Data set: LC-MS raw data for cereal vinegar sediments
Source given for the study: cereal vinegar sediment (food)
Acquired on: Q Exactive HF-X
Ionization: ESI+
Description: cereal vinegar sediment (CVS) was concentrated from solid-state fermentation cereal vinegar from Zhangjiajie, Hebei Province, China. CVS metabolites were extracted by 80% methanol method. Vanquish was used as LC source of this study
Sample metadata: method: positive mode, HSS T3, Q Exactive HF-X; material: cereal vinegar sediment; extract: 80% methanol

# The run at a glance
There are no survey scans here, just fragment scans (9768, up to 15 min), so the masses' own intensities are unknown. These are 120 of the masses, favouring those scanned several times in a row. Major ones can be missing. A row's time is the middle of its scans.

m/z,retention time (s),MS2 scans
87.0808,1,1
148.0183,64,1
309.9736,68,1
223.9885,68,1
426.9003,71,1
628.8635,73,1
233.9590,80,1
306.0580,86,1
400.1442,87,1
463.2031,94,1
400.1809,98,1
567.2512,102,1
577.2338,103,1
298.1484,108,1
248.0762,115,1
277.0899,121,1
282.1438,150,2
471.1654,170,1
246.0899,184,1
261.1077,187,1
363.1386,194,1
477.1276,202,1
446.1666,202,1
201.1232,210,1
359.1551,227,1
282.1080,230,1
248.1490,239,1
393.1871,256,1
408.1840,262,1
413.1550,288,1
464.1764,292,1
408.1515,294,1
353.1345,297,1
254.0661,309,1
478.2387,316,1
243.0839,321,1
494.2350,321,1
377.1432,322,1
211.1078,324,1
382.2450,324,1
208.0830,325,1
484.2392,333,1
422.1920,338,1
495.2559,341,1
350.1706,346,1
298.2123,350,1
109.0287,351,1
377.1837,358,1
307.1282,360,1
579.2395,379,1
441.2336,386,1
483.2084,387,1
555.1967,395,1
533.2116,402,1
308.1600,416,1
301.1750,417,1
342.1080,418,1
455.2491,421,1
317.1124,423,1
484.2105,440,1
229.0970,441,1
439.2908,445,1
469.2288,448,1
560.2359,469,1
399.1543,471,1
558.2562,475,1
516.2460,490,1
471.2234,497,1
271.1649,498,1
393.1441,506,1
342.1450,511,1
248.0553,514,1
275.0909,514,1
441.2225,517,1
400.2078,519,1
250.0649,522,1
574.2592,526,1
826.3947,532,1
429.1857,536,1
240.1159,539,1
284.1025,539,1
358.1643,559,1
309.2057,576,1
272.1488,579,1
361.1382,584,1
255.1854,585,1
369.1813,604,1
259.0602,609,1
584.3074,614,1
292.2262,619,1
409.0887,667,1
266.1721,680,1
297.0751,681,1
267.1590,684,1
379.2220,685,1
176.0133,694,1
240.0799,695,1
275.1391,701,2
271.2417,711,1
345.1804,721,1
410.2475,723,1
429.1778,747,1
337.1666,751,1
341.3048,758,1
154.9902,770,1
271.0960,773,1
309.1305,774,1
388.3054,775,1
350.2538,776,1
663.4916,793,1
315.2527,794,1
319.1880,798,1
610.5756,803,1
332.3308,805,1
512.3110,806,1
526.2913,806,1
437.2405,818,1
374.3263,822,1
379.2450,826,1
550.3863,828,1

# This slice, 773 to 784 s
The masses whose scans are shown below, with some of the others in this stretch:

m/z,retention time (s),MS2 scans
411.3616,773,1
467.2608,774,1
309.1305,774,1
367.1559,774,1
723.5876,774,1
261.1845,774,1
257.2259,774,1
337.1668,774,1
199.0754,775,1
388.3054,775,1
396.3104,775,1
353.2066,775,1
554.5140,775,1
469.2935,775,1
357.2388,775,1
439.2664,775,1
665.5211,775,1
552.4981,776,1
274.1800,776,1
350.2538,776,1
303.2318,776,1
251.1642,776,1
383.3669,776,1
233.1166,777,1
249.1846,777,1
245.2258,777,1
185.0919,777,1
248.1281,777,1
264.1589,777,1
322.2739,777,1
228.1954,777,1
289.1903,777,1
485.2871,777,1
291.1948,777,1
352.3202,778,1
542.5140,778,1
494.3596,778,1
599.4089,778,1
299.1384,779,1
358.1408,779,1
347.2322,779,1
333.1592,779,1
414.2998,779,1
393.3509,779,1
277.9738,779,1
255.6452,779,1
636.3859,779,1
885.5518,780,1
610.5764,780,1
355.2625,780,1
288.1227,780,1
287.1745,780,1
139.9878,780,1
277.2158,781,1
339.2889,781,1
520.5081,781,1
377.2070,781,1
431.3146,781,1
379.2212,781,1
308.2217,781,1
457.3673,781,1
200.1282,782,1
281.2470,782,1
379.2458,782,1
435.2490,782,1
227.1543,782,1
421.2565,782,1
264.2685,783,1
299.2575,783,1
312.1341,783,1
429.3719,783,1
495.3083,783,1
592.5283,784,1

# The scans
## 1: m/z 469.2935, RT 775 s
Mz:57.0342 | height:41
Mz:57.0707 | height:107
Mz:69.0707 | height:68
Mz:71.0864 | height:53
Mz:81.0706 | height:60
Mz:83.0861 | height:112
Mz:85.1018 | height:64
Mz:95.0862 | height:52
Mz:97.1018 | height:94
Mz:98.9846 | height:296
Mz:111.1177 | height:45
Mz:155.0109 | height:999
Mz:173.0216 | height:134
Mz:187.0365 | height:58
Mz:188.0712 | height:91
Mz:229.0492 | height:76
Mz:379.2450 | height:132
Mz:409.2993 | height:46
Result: Lipid LPG O-16:1 (C22H45O8P, [M+H]+); chains and positions are not fixed.
Peaks: 187.0365 C4H12O6P+; 173.0216 C3H10O6P+; 155.0109 C3H8O5P+; 111.1177 C8H15+; 98.9846 H4O4P+; 97.1018 C7H13+; 95.0862 C7H11+; 85.1018 C6H13+; 83.0861 C6H11+; 81.0706 C6H9+; 71.0864 C5H11+; 69.0707 C5H9+; 57.0707 C4H9+; 57.0342 C3H5O+

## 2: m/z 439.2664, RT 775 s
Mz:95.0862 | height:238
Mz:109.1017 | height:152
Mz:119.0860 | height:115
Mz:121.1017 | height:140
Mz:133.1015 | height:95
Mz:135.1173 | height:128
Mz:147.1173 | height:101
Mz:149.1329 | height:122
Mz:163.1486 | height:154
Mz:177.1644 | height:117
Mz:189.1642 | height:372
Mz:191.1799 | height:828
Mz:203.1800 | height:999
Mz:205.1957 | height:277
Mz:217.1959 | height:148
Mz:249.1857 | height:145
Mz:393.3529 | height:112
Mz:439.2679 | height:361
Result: Small ions: 163.1486 C12H19+, 149.1329 C11H17+, 147.1173 C11H15+, 135.1173 C10H15+, 133.1015 C10H13+, 121.1017 C9H13+, 119.0860 C9H11+, 109.1017 C8H13+, 95.0862 C7H11+. Tentative formulas, best first: C22H40NaO7+ 0.24.

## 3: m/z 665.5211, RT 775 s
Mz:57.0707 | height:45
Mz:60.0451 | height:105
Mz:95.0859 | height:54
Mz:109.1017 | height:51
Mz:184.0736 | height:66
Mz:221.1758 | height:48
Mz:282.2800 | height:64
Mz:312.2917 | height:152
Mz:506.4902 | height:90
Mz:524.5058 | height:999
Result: The ion is C35H74N2O7P+.
Peaks: 524.5058 C33H66NO3+; 312.2917 C19H38NO2+; 282.2800 C18H36NO+; 221.1758 C11H25O4+; 184.0736 C5H15NO4P+; 109.1017 C8H13+; 95.0859 C7H11+; 60.0451 C2H6NO+; 57.0707 C4H9+

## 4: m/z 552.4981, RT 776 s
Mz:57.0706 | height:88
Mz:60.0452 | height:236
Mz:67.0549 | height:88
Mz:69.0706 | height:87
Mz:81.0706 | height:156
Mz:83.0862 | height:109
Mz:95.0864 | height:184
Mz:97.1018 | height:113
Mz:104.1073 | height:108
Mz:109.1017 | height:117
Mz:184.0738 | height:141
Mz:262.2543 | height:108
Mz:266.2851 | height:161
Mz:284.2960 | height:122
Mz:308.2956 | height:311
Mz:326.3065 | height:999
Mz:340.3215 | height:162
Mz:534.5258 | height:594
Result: Tentative composition C34H66NO4+.
Peaks: 340.3215 C21H42NO2+; 326.3065 C20H40NO2+; 308.2956 C20H38NO+; 284.2960 C18H38NO+; 266.2851 C18H36N+; 262.2543 C18H32N+; 109.1017 C8H13+; 104.1073 C5H14NO+; 97.1018 C7H13+; 95.0864 C7H11+; 83.0862 C6H11+; 81.0706 C6H9+; 69.0706 C5H9+; 67.0549 C5H7+; 60.0452 C2H6NO+; 57.0706 C4H9+

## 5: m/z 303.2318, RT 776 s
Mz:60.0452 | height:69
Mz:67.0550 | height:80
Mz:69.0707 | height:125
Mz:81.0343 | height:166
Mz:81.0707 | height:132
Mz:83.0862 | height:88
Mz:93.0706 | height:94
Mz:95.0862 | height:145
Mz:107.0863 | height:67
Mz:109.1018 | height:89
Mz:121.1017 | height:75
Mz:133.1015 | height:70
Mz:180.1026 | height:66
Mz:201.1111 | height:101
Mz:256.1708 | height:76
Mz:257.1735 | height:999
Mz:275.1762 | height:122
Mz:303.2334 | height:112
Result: The ion is C20H31O2+. Much of the strong signal is not assigned to this ion.

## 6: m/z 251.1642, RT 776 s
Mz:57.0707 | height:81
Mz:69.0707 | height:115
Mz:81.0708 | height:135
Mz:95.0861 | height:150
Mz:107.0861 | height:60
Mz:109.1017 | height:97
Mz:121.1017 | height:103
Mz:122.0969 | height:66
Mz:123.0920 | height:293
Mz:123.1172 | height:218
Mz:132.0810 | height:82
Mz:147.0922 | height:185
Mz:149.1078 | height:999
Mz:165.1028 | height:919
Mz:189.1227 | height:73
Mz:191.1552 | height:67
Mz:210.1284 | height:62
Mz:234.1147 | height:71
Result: Tentative composition C15H23O3+. Another ion of the same compound would help confirm this.

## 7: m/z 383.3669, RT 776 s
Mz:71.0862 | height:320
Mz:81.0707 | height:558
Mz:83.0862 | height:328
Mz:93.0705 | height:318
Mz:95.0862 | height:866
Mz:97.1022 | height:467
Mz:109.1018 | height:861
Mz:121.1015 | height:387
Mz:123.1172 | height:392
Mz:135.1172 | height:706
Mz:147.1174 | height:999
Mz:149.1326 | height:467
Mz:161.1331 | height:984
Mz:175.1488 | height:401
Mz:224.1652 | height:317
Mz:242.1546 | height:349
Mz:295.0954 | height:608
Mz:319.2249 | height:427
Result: The ion is C28H47+.
Peaks: 175.1488 C13H19+; 161.1331 C12H17+; 149.1326 C11H17+; 147.1174 C11H15+; 135.1172 C10H15+; 123.1172 C9H15+; 121.1015 C9H13+; 109.1018 C8H13+; 97.1022 C7H13+; 95.0862 C7H11+; 93.0705 C7H9+; 83.0862 C6H11+; 81.0707 C6H9+; 71.0862 C5H11+
Chance of each structure: 26% Campesterol, CC(C)C(C)CCC(C)C1CCC2C3CC=C4CC(O)CCC4(C)C3CCC12C as [M+H-H2O]+; 4% 6alpha-hydroxycampestanol, CC(C)C(C)CCC(C)C1CCC2C3CC(O)C4CC(O)CCC4(C)C3CCC12C as [M+H-2H2O]+; 70% none of these

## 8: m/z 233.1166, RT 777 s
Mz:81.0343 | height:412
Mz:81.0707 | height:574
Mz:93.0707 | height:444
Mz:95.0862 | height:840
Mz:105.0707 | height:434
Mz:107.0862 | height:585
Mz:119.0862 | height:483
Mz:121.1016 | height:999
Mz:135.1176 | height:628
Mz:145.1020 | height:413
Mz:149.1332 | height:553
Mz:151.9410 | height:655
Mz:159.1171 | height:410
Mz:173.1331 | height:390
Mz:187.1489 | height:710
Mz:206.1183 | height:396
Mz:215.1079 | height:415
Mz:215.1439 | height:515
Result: Neutral losses: H2O to 215.1079, C2H2O3 to 159.1171. Small ions: 173.1331 C13H17+, 159.1171 C12H15+, 149.1332 C11H17+, 145.1020 C11H13+, 135.1176 C10H15+, 121.1016 C9H13+, 119.0862 C9H11+, 107.0862 C8H11+, 105.0707 C8H9+, 95.0862 C7H11+, 93.0707 C7H9+, 81.0707 C6H9+, 81.0343 C5H5O+.

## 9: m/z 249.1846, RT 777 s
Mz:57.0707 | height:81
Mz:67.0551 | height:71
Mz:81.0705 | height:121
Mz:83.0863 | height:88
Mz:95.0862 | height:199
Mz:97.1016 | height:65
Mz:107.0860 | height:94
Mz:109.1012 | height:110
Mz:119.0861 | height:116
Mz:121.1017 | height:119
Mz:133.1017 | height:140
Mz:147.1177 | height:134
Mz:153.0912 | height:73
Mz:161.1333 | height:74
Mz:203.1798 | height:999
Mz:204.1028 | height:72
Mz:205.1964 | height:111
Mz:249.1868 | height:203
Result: Likely formula C16H24O2 ([M+H]+, ion C16H25O2+).
Peaks: 249.1868 precursor; 205.1964 C15H25+ loss of CO2; 203.1798 C15H23+ loss of CH2O2; 161.1333 C12H17+ loss of C4H8O2; 153.0912 C9H13O2+ loss of C7H12; 147.1177 C11H15+; 133.1017 C10H13+; 121.1017 C9H13+; 119.0861 C9H11+; 109.1012 C8H13+; 107.0860 C8H11+; 97.1016 C7H13+; 95.0862 C7H11+; 83.0863 C6H11+; 81.0705 C6H9+; 67.0551 C5H7+; 57.0707 C4H9+

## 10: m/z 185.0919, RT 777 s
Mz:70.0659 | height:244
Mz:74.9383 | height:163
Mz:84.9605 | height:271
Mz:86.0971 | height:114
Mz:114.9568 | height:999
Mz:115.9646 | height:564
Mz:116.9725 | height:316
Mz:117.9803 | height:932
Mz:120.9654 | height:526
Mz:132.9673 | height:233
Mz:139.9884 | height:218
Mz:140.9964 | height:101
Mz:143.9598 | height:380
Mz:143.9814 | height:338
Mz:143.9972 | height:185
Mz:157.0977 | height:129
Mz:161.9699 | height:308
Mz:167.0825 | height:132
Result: Tentative composition C8H13N2O3+.

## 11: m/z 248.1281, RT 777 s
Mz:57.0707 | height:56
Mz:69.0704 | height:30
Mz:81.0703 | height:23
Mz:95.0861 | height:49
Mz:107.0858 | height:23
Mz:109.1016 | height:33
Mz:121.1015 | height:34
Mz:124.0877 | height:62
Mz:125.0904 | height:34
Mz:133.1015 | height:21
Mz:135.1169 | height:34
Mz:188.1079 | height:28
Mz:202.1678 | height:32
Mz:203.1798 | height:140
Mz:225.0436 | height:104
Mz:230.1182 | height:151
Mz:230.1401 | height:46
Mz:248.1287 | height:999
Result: The ion is C14H18NO3+.
Peaks: 248.1287 precursor; 230.1182 C14H16NO2+ loss of H2O; 188.1079 C12H14NO+ loss of C2H4O2; 135.1169 C10H15+; 133.1015 C10H13+; 121.1015 C9H13+; 109.1016 C8H13+; 107.0858 C8H11+; 95.0861 C7H11+; 81.0703 C6H9+; 69.0704 C5H9+; 57.0707 C4H9+

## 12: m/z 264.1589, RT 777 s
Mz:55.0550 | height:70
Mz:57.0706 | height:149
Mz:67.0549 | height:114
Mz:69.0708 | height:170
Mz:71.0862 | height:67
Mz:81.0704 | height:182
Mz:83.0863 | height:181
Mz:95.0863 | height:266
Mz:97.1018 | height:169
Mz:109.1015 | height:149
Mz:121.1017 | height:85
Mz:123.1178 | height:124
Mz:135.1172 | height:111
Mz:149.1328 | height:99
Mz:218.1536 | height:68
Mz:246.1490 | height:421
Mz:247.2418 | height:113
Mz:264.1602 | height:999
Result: The ion is C15H22NO3+.
Peaks: 264.1602 precursor; 246.1490 C15H20NO2+ loss of H2O; 149.1328 C11H17+; 135.1172 C10H15+; 123.1178 C9H15+; 121.1017 C9H13+; 109.1015 C8H13+; 97.1018 C7H13+; 95.0863 C7H11+; 83.0863 C6H11+; 81.0704 C6H9+; 71.0862 C5H11+; 69.0708 C5H9+; 67.0549 C5H7+; 57.0706 C4H9+; 55.0550 C4H7+

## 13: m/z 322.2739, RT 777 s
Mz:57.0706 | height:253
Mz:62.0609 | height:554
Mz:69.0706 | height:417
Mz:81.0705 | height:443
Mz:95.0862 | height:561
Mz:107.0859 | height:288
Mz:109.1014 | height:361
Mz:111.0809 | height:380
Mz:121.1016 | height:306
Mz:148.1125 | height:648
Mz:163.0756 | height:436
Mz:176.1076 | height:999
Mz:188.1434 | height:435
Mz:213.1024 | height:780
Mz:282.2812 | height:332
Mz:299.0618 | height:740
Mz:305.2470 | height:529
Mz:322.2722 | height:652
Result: Fragments are those of a N-acylethanolamine. Mass fits NAE 18:3, C20H35NO2, as [M+H]+.
Peaks: 322.2722 precursor; 176.1076 C11H14NO+; 163.0756 C10H11O2+; 148.1125 C10H14N+; 121.1016 C9H13+; 111.0809 C7H11O+; 109.1014 C8H13+; 107.0859 C8H11+; 95.0862 C7H11+; 81.0705 C6H9+; 69.0706 C5H9+; 62.0609 C2H8NO+; 57.0706 C4H9+

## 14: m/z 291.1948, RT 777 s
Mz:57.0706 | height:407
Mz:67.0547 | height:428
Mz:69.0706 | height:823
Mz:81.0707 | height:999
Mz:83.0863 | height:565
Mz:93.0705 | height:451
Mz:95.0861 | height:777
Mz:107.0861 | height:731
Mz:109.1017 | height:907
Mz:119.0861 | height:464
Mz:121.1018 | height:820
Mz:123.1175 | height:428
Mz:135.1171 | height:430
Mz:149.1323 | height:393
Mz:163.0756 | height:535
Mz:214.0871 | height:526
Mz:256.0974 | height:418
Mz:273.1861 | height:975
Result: The ion is C18H27O3+.
Peaks: 273.1861 C18H25O2+ loss of H2O; 163.0756 C10H11O2+; 149.1323 C11H17+; 135.1171 C10H15+; 123.1175 C9H15+; 121.1018 C9H13+; 119.0861 C9H11+; 109.1017 C8H13+; 107.0861 C8H11+; 95.0861 C7H11+; 93.0705 C7H9+; 83.0863 C6H11+; 81.0707 C6H9+; 69.0706 C5H9+; 67.0547 C5H7+; 57.0706 C4H9+

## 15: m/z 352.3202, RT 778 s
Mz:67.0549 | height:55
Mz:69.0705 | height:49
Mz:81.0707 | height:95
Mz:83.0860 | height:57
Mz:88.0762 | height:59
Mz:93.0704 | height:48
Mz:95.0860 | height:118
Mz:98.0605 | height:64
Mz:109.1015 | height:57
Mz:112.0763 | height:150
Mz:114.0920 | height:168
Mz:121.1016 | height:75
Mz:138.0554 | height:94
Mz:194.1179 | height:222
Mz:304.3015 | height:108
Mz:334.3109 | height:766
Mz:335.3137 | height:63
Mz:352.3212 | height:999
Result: The ion is C22H42NO2+.
Peaks: 352.3212 precursor; 334.3109 C22H40NO+ loss of H2O; 304.3015 C21H38N+ loss of CH4O2; 121.1016 C9H13+; 114.0920 C6H12NO+; 112.0763 C6H10NO+; 109.1015 C8H13+; 98.0605 C5H8NO+; 95.0860 C7H11+; 93.0704 C7H9+; 88.0762 C4H10NO+; 83.0860 C6H11+; 81.0707 C6H9+; 69.0705 C5H9+; 67.0549 C5H7+

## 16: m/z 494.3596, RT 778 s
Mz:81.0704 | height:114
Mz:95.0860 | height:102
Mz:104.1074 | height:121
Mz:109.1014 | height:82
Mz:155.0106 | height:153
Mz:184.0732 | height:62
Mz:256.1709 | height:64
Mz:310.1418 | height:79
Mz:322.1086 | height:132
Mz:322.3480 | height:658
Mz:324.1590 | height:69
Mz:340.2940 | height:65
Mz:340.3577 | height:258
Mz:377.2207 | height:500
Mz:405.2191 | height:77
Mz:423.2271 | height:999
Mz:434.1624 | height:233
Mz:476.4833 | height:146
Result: Small ions: 109.1014 C8H13+, 104.1074 C5H14NO+, 95.0860 C7H11+, 81.0704 C6H9+.

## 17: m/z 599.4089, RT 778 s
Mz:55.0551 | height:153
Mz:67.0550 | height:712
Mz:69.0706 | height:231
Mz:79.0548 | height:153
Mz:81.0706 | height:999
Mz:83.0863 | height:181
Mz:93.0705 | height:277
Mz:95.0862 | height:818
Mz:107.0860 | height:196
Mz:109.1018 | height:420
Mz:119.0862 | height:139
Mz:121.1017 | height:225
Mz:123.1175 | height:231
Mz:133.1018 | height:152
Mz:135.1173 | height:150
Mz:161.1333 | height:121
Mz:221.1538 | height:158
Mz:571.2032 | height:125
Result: Tentative composition C40H55O4+. This spectrum alone may not be enough to confirm it.
Peaks: 221.1538 C14H21O2+; 161.1333 C12H17+; 135.1173 C10H15+; 133.1018 C10H13+; 123.1175 C9H15+; 121.1017 C9H13+; 119.0862 C9H11+; 109.1018 C8H13+; 107.0860 C8H11+; 95.0862 C7H11+; 93.0705 C7H9+; 83.0863 C6H11+; 81.0706 C6H9+; 79.0548 C6H7+; 69.0706 C5H9+; 67.0550 C5H7+; 55.0551 C4H7+

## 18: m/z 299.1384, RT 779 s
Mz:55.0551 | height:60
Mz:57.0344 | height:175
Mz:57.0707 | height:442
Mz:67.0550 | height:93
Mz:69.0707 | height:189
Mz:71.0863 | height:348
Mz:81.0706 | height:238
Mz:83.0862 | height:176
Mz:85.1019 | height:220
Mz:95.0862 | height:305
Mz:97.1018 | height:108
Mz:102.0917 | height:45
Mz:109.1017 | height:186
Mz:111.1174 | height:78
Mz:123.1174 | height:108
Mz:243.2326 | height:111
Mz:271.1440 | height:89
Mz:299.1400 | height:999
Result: Tentative composition C17H19N2O3+. This spectrum alone may not be enough to confirm it.
Peaks: 299.1400 precursor; 123.1174 C9H15+; 109.1017 C8H13+; 102.0917 C5H12NO+; 97.1018 C7H13+; 95.0862 C7H11+; 85.1019 C6H13+; 83.0862 C6H11+; 81.0706 C6H9+; 71.0863 C5H11+; 69.0707 C5H9+; 67.0550 C5H7+; 57.0707 C4H9+; 57.0344 C3H5O+; 55.0551 C4H7+

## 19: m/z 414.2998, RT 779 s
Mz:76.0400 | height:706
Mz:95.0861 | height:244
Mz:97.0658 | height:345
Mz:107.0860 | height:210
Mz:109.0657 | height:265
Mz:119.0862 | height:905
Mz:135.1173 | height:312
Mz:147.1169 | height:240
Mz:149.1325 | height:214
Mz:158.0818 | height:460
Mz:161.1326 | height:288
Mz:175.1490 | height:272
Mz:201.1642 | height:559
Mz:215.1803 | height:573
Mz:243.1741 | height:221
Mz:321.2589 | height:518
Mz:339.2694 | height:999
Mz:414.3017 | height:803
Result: [M+H-2H2O]+ of Glycoursodeoxycholic acid (C26H43NO5); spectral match. CC(CCC(=O)NCC(=O)O)C1CCC2C3C(O)CC4CC(O)CCC4(C)C3CCC12C.
Peaks: 414.3017 precursor; 339.2694 C24H35O+ loss of C2H5NO2; 321.2589 C24H33+ loss of C2H7NO3; 215.1803 C16H23+; 201.1642 C15H21+; 175.1490 C13H19+; 161.1326 C12H17+; 158.0818 C7H12NO3+ (piece *C(C)CCC(=O)NCC(=O)O); 149.1325 C11H17+; 147.1169 C11H15+; 135.1173 C10H15+; 119.0862 C9H11+; 107.0860 C8H11+; 95.0861 C7H11+; 76.0400 C2H6NO2+

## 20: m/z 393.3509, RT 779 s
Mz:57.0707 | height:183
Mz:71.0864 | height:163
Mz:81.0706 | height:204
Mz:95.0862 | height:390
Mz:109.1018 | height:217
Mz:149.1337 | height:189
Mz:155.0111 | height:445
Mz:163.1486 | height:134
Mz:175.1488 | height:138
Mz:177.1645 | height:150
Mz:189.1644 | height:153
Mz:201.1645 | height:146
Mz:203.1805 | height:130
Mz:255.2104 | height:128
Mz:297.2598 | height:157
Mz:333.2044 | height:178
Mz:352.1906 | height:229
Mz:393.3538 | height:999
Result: The ion is C29H45+. Another ion of the same compound would help confirm this.
Peaks: 393.3538 precursor; 297.2598 C22H33+ loss of C7H12; 203.1805 C15H23+; 201.1645 C15H21+; 189.1644 C14H21+; 177.1645 C13H21+; 175.1488 C13H19+; 163.1486 C12H19+; 149.1337 C11H17+; 109.1018 C8H13+; 95.0862 C7H11+; 81.0706 C6H9+; 71.0864 C5H11+; 57.0707 C4H9+

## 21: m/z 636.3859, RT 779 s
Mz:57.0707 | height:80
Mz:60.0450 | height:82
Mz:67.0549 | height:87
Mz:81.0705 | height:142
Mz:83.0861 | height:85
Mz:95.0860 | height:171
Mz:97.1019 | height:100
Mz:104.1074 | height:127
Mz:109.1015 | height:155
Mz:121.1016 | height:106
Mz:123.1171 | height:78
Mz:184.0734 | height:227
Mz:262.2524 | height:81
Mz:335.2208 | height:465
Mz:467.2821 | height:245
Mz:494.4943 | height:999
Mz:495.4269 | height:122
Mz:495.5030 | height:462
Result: Small ions: 123.1171 C9H15+, 121.1016 C9H13+, 109.1015 C8H13+, 104.1074 C5H14NO+, 97.1019 C7H13+, 95.0860 C7H11+, 83.0861 C6H11+, 81.0705 C6H9+, 67.0549 C5H7+, 60.0450 C2H6NO+.

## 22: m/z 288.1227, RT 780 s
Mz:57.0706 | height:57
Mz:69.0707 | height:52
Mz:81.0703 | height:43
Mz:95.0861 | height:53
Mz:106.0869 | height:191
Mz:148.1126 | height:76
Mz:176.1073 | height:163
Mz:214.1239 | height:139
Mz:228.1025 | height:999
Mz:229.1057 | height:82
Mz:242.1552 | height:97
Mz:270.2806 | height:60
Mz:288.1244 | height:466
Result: The ion is C16H18NO4+.
Peaks: 288.1244 precursor; 228.1025 C14H14NO2+ loss of C2H4O2; 214.1239 C14H16NO+ loss of C2H2O3; 176.1073 C11H14NO+; 148.1126 C10H14N+; 106.0869 C4H12NO2+; 95.0861 C7H11+; 81.0703 C6H9+; 69.0707 C5H9+; 57.0706 C4H9+
Chance of each structure for C16H17NO4 [M+H]+: 28% Pipermethystine, CC(=O)OC1C=CC(=O)N(C(=O)CCc2ccccc2)C1; 72% none of these

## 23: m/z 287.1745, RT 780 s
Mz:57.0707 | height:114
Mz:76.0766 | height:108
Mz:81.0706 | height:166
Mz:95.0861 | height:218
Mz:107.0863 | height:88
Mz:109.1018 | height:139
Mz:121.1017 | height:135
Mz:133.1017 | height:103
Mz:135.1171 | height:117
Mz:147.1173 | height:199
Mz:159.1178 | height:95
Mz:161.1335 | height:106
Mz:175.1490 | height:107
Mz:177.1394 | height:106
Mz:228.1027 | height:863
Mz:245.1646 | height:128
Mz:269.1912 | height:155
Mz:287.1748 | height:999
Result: Neutral losses: C2H2O to 245.1646, C3H9N to 228.1027. Small ions: 161.1335 C12H17+, 159.1178 C12H15+, 147.1173 C11H15+, 135.1171 C10H15+, 133.1017 C10H13+, 121.1017 C9H13+, 109.1018 C8H13+, 107.0863 C8H11+, 95.0861 C7H11+, 81.0706 C6H9+. Tentative formulas, best first: C17H23N2O2+ 0.42.

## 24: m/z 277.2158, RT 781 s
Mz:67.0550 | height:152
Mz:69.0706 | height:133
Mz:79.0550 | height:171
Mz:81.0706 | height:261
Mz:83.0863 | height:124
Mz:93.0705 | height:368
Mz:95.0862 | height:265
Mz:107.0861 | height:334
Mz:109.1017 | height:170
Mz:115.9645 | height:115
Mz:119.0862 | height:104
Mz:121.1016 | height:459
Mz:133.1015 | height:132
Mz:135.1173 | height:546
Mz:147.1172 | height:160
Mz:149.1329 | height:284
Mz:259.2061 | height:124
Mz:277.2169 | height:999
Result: The ion is C18H29O2+.
Peaks: 277.2169 precursor; 259.2061 C18H27O+ loss of H2O; 149.1329 C11H17+; 147.1172 C11H15+; 135.1173 C10H15+; 133.1015 C10H13+; 121.1016 C9H13+; 119.0862 C9H11+; 109.1017 C8H13+; 107.0861 C8H11+; 95.0862 C7H11+; 93.0705 C7H9+; 83.0863 C6H11+; 81.0706 C6H9+; 79.0550 C6H7+; 69.0706 C5H9+; 67.0550 C5H7+

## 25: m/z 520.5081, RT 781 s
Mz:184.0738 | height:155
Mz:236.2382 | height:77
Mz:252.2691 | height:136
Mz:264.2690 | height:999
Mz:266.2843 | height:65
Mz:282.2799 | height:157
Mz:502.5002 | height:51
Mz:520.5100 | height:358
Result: ceramide; Cer 18:1;O2/16:0; C34H67NO3; [M+H-H2O]+.
Peaks: 520.5100 precursor; 502.5002 C34H64NO+ loss of H2O; 282.2799 C18H36NO+; 264.2690 C18H34N+; 252.2691 C17H34N+; 236.2382 C16H30N+

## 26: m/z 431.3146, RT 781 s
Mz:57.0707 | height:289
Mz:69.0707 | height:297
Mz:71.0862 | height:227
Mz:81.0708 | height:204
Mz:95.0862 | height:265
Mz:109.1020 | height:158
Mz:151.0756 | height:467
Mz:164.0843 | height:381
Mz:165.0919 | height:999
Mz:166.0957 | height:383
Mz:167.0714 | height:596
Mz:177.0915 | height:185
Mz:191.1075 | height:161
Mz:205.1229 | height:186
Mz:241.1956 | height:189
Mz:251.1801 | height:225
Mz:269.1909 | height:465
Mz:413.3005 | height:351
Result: Tentative composition C27H43O4+. This spectrum alone may not be enough to confirm it.
Peaks: 269.1909 C19H25O+; 241.1956 C18H25+; 205.1229 C13H17O2+; 191.1075 C12H15O2+; 177.0915 C11H13O2+; 167.0714 C9H11O3+; 165.0919 C10H13O2+; 164.0843 C10H12O2+•; 151.0756 C9H11O2+; 109.1020 C8H13+; 95.0862 C7H11+; 81.0708 C6H9+; 71.0862 C5H11+; 69.0707 C5H9+; 57.0707 C4H9+

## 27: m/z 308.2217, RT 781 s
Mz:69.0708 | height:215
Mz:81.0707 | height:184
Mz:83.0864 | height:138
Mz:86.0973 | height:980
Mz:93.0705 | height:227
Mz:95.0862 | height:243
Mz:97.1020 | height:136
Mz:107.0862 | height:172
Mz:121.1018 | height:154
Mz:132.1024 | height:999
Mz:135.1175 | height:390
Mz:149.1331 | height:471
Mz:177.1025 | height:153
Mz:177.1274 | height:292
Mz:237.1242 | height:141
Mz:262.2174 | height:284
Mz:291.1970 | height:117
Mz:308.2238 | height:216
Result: The ion is C18H30NO3+. Likely class: Carboxylic acids and derivatives.
Peaks: 308.2238 precursor; 291.1970 C18H27O3+ loss of NH3; 262.2174 C17H28NO+ loss of CH2O2; 177.1274 C12H17O+; 149.1331 C11H17+; 135.1175 C10H15+; 132.1024 C6H14NO2+; 121.1018 C9H13+; 107.0862 C8H11+; 97.1020 C7H13+; 95.0862 C7H11+; 93.0705 C7H9+; 86.0973 C5H12N+; 83.0864 C6H11+; 81.0707 C6H9+; 69.0708 C5H9+

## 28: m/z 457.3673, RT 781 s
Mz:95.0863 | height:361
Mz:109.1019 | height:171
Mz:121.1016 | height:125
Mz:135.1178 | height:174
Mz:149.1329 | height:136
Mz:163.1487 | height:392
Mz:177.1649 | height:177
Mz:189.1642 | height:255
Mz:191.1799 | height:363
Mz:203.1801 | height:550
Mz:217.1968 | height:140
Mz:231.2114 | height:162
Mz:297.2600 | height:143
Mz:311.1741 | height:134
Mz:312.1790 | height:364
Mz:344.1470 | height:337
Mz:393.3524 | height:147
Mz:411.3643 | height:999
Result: Likely formula C30H48O3 ([M+H]+, ion C30H49O3+). Likely class: Prenol lipids.
Peaks: 411.3643 C29H47O+ loss of CH2O2; 393.3524 C29H45+ loss of CH2O2 + H2O; 231.2114 C17H27+; 217.1968 C16H25+; 203.1801 C15H23+; 191.1799 C14H23+; 189.1642 C14H21+; 177.1649 C13H21+; 163.1487 C12H19+; 149.1329 C11H17+; 135.1178 C10H15+; 121.1016 C9H13+; 109.1019 C8H13+; 95.0863 C7H11+

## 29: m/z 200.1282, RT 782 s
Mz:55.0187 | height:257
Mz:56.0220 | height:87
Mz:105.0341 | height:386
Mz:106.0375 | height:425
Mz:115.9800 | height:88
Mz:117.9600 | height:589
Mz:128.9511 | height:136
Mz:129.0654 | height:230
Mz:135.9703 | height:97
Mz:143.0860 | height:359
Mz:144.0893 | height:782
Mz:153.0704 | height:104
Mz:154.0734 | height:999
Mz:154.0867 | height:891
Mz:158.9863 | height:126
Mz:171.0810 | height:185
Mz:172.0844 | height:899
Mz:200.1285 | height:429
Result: Tentative composition C10H18NO3+. Much of the strong signal is not assigned to this ion.

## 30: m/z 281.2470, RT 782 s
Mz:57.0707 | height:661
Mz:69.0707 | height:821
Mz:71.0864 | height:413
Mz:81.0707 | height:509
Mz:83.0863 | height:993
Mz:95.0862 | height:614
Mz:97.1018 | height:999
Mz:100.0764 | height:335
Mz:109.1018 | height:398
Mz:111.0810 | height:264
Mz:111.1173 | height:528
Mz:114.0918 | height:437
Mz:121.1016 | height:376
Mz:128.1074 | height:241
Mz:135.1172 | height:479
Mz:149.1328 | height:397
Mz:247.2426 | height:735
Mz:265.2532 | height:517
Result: The ion is C18H33O2+.
Peaks: 149.1328 C11H17+; 135.1172 C10H15+; 121.1016 C9H13+; 111.1173 C8H15+; 111.0810 C7H11O+; 109.1018 C8H13+; 97.1018 C7H13+; 95.0862 C7H11+; 83.0863 C6H11+; 81.0707 C6H9+; 71.0864 C5H11+; 69.0707 C5H9+; 57.0707 C4H9+

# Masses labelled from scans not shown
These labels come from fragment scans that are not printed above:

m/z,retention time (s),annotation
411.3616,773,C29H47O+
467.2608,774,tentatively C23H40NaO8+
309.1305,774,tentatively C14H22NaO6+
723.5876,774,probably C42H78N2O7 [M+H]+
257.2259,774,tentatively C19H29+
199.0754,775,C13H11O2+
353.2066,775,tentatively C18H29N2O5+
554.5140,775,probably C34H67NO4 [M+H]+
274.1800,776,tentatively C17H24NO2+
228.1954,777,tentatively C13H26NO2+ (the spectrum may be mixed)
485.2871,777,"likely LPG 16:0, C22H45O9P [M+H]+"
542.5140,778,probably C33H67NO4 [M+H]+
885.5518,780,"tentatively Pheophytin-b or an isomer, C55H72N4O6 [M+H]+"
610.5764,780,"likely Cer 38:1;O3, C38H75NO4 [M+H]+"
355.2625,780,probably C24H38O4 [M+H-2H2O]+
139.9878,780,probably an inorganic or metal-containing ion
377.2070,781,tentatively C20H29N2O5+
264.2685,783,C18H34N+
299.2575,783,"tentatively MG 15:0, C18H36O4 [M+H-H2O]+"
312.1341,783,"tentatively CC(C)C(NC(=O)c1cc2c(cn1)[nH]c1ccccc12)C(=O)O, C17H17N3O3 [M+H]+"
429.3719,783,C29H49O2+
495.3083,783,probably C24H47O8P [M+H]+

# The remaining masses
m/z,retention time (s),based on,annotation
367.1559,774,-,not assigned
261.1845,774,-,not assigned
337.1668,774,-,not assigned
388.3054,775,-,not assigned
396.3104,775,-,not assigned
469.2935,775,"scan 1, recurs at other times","LPG O-16:1, C22H45O8P [M+H]+ (perhaps background, or a peak's tail)"
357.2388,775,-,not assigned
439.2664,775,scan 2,not assigned
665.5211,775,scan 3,C35H74N2O7P+
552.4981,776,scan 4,tentatively C34H66NO4+
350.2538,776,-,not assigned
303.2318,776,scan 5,probably C20H31O2+ (the spectrum may be mixed)
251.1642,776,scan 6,tentatively C15H23O3+
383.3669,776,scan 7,C28H47+
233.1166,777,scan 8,not assigned
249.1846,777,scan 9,probably C16H24O2 [M+H]+
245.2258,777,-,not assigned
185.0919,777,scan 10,tentatively C8H13N2O3+
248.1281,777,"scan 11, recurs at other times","C14H18NO3+ (perhaps background, or a peak's tail)"
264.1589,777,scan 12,C15H22NO3+
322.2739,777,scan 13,"NAE 18:3, C20H35NO2 [M+H]+"
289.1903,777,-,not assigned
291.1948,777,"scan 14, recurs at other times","C18H27O3+ (perhaps background, or a peak's tail)"
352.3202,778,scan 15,C22H42NO2+
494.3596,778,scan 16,not assigned
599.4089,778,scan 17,tentatively C40H55O4+
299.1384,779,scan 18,tentatively C17H19N2O3+
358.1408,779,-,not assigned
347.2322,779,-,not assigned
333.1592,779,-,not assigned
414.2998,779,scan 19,"putatively Glycoursodeoxycholic acid, C26H43NO5 [M+H-2H2O]+"
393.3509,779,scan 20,probably C29H45+
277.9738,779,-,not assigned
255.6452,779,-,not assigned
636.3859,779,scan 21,not assigned
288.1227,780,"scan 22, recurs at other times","C16H18NO4+ (perhaps background, or a peak's tail)"
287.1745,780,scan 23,not assigned
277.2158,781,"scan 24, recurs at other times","C18H29O2+ (perhaps background, or a peak's tail)"
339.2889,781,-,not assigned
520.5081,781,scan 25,"Cer 18:1;O2/16:0, C34H67NO3 [M+H-H2O]+"
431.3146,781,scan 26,tentatively C27H43O4+
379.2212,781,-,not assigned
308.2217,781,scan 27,C18H30NO3+
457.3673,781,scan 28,probably C30H48O3 [M+H]+
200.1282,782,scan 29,tentatively C10H18NO3+ (the spectrum may be mixed)
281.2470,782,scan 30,C18H33O2+
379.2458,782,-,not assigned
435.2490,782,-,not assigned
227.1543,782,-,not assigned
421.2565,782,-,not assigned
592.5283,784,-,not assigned